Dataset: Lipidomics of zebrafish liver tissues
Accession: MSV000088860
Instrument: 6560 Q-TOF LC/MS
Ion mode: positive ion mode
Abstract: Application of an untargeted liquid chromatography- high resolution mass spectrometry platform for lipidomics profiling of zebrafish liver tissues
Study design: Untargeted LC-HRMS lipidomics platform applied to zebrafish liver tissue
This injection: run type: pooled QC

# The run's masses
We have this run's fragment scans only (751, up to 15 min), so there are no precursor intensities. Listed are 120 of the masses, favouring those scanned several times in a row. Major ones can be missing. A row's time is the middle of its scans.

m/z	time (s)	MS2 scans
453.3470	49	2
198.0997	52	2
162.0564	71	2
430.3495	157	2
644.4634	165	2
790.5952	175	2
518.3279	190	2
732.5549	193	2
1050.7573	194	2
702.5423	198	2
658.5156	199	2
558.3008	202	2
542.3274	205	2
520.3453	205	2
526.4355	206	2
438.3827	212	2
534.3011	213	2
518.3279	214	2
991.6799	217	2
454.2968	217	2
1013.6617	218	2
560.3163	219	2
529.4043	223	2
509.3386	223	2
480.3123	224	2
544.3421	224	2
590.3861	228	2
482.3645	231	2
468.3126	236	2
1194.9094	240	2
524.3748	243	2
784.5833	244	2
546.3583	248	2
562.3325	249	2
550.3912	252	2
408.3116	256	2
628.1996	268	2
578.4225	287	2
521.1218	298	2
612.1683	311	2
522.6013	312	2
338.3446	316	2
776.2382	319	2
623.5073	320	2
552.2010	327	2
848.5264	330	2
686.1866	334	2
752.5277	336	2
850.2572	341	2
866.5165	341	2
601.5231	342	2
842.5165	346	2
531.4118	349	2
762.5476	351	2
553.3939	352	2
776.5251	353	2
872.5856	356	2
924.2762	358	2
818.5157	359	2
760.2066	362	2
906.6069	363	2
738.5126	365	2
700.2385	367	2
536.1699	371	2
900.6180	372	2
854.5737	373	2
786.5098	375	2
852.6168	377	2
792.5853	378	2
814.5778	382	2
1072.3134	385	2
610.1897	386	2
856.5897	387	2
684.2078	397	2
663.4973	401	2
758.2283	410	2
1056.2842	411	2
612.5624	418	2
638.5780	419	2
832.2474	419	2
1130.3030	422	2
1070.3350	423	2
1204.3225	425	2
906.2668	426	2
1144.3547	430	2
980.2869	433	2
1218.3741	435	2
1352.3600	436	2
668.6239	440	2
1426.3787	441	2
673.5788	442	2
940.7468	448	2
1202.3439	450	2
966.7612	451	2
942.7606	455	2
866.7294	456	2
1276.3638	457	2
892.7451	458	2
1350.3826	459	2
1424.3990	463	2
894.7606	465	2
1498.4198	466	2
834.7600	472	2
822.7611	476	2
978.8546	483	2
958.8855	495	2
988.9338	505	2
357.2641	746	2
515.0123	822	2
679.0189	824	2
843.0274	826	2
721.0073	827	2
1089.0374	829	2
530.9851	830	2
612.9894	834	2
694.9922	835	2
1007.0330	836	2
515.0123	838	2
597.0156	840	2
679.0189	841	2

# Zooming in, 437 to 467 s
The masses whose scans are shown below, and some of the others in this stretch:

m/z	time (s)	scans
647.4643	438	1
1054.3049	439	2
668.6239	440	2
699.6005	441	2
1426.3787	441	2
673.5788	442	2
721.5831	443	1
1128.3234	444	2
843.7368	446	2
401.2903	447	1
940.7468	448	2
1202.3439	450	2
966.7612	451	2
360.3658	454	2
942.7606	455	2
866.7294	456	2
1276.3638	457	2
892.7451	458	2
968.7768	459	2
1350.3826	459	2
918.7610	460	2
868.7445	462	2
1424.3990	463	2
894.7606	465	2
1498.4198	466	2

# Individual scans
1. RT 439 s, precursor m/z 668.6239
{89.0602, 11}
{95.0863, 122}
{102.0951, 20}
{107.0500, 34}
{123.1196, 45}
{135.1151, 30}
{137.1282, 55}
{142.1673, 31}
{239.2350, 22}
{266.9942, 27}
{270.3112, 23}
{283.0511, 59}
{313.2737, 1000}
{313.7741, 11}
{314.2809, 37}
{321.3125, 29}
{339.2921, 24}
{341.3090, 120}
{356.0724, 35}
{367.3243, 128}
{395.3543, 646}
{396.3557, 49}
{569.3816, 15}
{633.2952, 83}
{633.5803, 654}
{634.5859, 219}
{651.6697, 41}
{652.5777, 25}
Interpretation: Tentative composition C41H82NO5+. Another ion of the same compound would help confirm this.
Fragment ions: 95.0863 C7H11+ | 313.2737 C19H37O3+ | 633.5803 C41H77O4+

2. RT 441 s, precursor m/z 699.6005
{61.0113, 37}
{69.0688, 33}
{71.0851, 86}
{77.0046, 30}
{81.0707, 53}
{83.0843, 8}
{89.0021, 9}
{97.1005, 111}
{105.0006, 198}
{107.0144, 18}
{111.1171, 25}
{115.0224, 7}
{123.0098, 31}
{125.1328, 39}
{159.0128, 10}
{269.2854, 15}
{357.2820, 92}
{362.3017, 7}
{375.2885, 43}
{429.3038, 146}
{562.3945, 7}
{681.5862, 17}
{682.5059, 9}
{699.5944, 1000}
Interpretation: Tentative composition C42H83O5S+. A better scan would help confirm this.
Fragment ions: 61.0113 C2H5S+ | 69.0688 C5H9+ | 71.0851 C5H11+ | 77.0046 C2H5OS+ | 81.0707 C6H9+ | 97.1005 C7H13+ | 105.0006 C3H5O2S+ | 111.1171 C8H15+ | 125.1328 C9H17+ | 357.2820 C21H41O2S+ | 375.2885 C24H39O3+ | 429.3038 C24H45O4S+ | 699.5944 precursor
Candidates for C42H82O5S [M+H]+, with the chance of each: octadecyl 3-(3-octadecoxy-3-oxopropyl)sulfinylpropanoate, CCCCCCCCCCCCCCCCCCOC(=O)CCS(=O)CCC(=O)OCCCCCCCCCCCCCCCCCC, p=0.17 | not listed, p=0.83

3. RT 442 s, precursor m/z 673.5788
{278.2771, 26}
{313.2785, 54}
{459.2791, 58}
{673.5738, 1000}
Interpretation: Tentative composition C41H78NaO5+. Another ion of the same compound would help confirm this.

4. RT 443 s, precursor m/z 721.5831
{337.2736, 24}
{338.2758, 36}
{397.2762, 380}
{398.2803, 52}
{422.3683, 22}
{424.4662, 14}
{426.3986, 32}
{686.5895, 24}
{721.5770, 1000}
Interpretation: Tentative composition C42H82NaO5S+. Another ion of the same compound would help confirm this.
Fragment ions: 337.2736 C21H37O3+ | 397.2762 C23H41O3S+ | 721.5770 precursor

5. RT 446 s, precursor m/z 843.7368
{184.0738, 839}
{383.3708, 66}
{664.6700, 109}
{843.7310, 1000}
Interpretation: Probably SM 44:1;O2, C49H99N2O6P, as [M+H]+.
Fragment ions: 184.0738 C5H15NO4P+ | 843.7310 precursor

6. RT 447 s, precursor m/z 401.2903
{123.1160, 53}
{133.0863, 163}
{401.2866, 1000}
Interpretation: Likely formula C20H42O6 ([M+Na]+, ion C20H42NaO6+). Likely class: Organooxygen compounds. Another ion of the same compound would help confirm this.
Fragment ions: 123.1160 C9H15+ | 133.0863 C6H13O3+ | 401.2866 precursor

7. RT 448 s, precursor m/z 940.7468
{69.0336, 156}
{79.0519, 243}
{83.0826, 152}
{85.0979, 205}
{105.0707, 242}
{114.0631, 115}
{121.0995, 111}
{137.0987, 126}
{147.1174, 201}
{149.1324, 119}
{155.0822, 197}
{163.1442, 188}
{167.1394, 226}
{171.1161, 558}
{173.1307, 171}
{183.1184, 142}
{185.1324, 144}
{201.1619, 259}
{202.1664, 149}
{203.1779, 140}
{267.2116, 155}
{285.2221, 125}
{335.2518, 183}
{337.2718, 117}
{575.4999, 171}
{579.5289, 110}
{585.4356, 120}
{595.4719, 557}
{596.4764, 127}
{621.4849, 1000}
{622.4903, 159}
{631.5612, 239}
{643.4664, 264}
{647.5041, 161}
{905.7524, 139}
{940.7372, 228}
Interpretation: Likely formula C61H94O6 ([M+NH4]+, ion C61H98NO6+).

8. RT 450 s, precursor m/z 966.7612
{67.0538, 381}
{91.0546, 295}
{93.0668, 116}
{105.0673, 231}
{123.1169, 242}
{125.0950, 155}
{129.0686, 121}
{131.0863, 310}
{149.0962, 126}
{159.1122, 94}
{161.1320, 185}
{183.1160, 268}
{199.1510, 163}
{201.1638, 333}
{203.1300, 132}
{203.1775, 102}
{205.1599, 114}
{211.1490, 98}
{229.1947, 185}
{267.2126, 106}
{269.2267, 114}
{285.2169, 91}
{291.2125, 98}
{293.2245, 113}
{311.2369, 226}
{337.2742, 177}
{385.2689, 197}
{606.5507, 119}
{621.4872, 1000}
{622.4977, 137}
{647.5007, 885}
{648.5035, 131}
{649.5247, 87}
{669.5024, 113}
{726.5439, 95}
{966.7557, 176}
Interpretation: Likely formula C63H96O6 ([M+NH4]+, ion C63H100NO6+). Likely class: Glycerolipids.
Fragment ions: 67.0538 C5H7+ | 91.0546 C7H7+ | 123.1169 C9H15+ | 125.0950 C8H13O+ | 131.0863 C10H11+ | 149.0962 C10H13O+ | 161.1320 C12H17+ | 183.1160 C14H15+ | 201.1638 C15H21+ | 203.1300 C13H17NO+• | 229.1947 C17H25+ | 269.2267 C20H29+ | 311.2369 C22H31O+ | 337.2742 C21H37O3+ | 621.4872 C41H65O4+ | 622.4977 C44H64NO+ | 647.5007 C43H67O4+ | 726.5439 C48H72NO4+ | 966.7557 precursor

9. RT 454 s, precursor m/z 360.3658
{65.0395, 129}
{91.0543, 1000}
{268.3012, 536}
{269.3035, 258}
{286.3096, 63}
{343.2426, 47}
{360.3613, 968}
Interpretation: Tentatively Cetalkonium, CCCCCCCCCCCCCCCC[N+](C)(C)Cc1ccccc1 or a related isomer (C25H46N, [M]+). Likely class: Benzene and substituted derivatives. A better scan would help confirm this.
Fragment ions: 91.0543 C7H7+ | 360.3613 precursor

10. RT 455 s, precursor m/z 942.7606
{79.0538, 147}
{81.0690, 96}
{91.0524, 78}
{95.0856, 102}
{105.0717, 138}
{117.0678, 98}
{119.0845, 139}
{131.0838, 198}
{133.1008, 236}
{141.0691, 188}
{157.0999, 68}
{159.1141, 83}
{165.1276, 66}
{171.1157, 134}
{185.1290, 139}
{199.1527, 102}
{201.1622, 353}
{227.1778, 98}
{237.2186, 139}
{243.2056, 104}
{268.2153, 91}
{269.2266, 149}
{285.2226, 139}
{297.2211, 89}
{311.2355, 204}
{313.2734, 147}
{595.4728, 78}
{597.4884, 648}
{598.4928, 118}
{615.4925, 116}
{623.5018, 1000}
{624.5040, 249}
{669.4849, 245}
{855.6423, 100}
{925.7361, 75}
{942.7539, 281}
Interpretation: Lipid: TG 58:11 (C61H96O6, [M+NH4]+).
Fragment ions: 79.0538 C6H7+ | 81.0690 C6H9+ | 95.0856 C7H11+ | 119.0845 C9H11+ | 133.1008 C10H13+ | 141.0691 C11H9+ | 165.1276 C11H17O+ | 171.1157 C13H15+ | 269.2266 C20H29+ | 297.2211 C21H29O+ | 311.2355 C22H31O+ | 313.2734 C19H37O3+ | 595.4728 C39H63O4+ | 597.4884 C39H65O4+ | 623.5018 C41H67O4+ | 669.4849 C45H65O4+ | 942.7539 precursor

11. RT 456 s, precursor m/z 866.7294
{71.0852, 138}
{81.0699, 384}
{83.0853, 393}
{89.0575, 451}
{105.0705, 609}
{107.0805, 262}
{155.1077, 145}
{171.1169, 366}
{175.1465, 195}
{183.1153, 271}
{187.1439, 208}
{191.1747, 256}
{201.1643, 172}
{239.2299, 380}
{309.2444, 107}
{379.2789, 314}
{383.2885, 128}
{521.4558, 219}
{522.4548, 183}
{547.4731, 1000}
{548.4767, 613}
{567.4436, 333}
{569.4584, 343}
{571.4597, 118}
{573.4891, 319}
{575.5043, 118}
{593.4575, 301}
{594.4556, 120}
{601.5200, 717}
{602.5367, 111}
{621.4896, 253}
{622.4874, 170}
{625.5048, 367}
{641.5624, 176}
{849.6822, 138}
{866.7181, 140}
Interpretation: The ion is C55H96NO6+.

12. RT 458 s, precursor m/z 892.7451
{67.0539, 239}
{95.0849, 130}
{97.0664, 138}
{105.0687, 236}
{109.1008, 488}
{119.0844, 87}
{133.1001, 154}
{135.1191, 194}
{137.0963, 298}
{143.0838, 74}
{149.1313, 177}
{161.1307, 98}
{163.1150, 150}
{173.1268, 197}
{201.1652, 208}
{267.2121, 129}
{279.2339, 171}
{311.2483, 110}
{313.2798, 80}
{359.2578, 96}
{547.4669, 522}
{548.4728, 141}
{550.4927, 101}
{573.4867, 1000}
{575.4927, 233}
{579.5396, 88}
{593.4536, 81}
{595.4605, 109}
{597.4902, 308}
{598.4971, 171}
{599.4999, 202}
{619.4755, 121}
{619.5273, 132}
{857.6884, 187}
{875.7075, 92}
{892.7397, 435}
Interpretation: Lipid: TG 54:8 (C57H94O6, [M+NH4]+).
Fragment ions: 67.0539 C5H7+ | 95.0849 C7H11+ | 105.0687 C8H9+ | 109.1008 C8H13+ | 119.0844 C9H11+ | 133.1001 C10H13+ | 137.0963 C9H13O+ | 149.1313 C11H17+ | 359.2578 C23H35O3+ | 573.4867 C37H65O4+ | 593.4536 C39H61O4+ | 595.4605 C38H61NO4+• | 619.5273 C39H71O5+ | 892.7397 precursor

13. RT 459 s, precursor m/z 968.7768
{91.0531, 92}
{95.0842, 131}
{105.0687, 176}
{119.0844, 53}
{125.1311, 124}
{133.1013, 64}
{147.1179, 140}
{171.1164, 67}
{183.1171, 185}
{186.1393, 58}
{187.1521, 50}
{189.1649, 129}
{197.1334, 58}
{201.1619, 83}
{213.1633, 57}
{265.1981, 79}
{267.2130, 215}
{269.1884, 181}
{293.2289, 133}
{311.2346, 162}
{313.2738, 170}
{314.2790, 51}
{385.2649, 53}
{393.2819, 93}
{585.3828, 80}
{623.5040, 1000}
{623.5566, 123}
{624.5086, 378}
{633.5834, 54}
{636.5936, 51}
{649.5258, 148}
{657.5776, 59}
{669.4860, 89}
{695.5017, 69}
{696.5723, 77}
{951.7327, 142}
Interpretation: Lipid: TG 60:12 (C63H98O6, [M+NH4]+).
Fragment ions: 119.0844 C9H11+ | 133.1013 C10H13+ | 171.1164 C13H15+ | 183.1171 C14H15+ | 213.1633 C16H21+ | 313.2738 C19H37O3+ | 623.5040 C41H67O4+ | 636.5936 C40H78NO4+ | 649.5258 C39H71NO6+• | 669.4860 C45H65O4+ | 695.5017 C47H67O4+ | 696.5723 C48H74NO2+

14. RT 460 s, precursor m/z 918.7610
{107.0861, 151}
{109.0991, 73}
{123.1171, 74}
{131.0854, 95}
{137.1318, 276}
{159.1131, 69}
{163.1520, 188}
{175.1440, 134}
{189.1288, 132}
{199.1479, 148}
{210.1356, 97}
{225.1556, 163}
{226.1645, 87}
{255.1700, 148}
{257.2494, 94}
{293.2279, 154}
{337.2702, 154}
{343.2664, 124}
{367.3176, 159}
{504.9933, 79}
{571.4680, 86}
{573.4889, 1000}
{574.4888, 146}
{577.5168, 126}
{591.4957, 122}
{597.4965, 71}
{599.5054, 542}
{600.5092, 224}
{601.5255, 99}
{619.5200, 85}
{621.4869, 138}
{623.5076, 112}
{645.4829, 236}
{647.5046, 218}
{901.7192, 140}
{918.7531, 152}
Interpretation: The ion is C59H100NO6+. Likely class: Glycerolipids.
Fragment ions: 107.0861 C8H11+ | 123.1171 C9H15+ | 131.0854 C10H11+ | 137.1318 C10H17+ | 199.1479 C15H19+ | 573.4889 C40H63NO+• | 577.5168 C37H69O4+ | 591.4957 C37H67O5+ | 599.5054 C42H65NO+• | 621.4869 C41H65O4+ | 918.7531 precursor

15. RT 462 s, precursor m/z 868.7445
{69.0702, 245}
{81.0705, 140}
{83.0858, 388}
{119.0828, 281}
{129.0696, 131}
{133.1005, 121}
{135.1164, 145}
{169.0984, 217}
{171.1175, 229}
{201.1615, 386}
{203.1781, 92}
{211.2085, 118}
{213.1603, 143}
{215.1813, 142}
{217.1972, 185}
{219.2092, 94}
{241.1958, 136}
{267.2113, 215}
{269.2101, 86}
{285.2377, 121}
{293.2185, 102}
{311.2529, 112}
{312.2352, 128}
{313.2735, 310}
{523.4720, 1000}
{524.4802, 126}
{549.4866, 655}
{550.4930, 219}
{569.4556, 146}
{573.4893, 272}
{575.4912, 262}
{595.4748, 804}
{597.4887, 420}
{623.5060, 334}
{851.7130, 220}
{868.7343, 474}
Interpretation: The ion is C55H98NO6+. Likely class: Glycerolipids.
Fragment ions: 69.0702 C5H9+ | 81.0705 C6H9+ | 83.0858 C6H11+ | 129.0696 C10H9+ | 133.1005 C10H13+ | 135.1164 C10H15+ | 171.1175 C13H15+ | 203.1781 C15H23+ | 267.2113 C20H27+ | 269.2101 C16H29O3+ | 313.2735 C19H37O3+ | 523.4720 C33H63O4+ | 524.4802 C36H62NO+ | 549.4866 C35H65O4+ | 569.4556 C37H61O4+ | 575.4912 C36H65NO4+• | 597.4887 C39H65O4+ | 851.7130 C55H95O6+ | 868.7343 precursor

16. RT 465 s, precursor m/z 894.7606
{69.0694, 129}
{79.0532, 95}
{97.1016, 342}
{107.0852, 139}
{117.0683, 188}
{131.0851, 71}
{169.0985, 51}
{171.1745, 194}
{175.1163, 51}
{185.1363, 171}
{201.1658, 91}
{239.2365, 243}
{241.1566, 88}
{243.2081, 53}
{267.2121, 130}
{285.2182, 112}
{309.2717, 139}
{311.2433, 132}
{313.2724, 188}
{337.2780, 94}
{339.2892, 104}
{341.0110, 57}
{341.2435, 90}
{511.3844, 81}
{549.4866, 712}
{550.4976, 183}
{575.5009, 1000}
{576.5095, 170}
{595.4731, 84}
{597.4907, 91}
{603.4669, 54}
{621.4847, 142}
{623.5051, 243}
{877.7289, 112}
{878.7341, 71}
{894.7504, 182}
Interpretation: Lipid: TG 54:7 (C57H96O6, [M+NH4]+).
Fragment ions: 69.0694 C5H9+ | 79.0532 C6H7+ | 97.1016 C7H13+ | 107.0852 C8H11+ | 131.0851 C10H11+ | 171.1745 C11H23O+ | 239.2365 C16H31O+ | 313.2724 C19H37O3+ | 339.2892 C21H39O3+ | 549.4866 C35H65O4+ | 550.4976 C38H64NO+ | 575.5009 C37H67O4+ | 576.5095 C37H68O4+• | 595.4731 C39H63O4+ | 877.7289 C57H97O6+ | 894.7504 precursor

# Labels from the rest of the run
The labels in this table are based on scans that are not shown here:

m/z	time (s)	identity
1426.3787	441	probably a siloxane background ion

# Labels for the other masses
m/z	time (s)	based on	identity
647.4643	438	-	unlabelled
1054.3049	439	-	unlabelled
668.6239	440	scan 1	tentatively C41H82NO5+
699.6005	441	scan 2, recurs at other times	tentatively C42H83O5S+ (perhaps background, or a peak's tail)
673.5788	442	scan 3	tentatively C41H78NaO5+
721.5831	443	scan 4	tentatively C42H82NaO5S+
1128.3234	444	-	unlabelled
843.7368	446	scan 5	likely SM 44:1;O2, C49H99N2O6P [M+H]+
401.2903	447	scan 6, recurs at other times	probably C20H42O6 [M+Na]+ (perhaps background, or a peak's tail)
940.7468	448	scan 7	probably C61H94O6 [M+NH4]+
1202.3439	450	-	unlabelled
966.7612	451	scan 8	probably C63H96O6 [M+NH4]+
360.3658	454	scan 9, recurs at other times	tentatively Cetalkonium or an isomer, C25H46N [M]+, usually a lab contaminant (perhaps background, or a peak's tail)
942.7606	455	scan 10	TG 58:11, C61H96O6 [M+NH4]+
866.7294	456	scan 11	probably C55H96NO6+
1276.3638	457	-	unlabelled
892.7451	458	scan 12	TG 54:8, C57H94O6 [M+NH4]+
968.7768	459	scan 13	TG 60:12, C63H98O6 [M+NH4]+
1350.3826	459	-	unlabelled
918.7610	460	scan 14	C59H100NO6+
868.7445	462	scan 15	C55H98NO6+
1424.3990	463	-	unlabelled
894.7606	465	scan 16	TG 54:7, C57H96O6 [M+NH4]+
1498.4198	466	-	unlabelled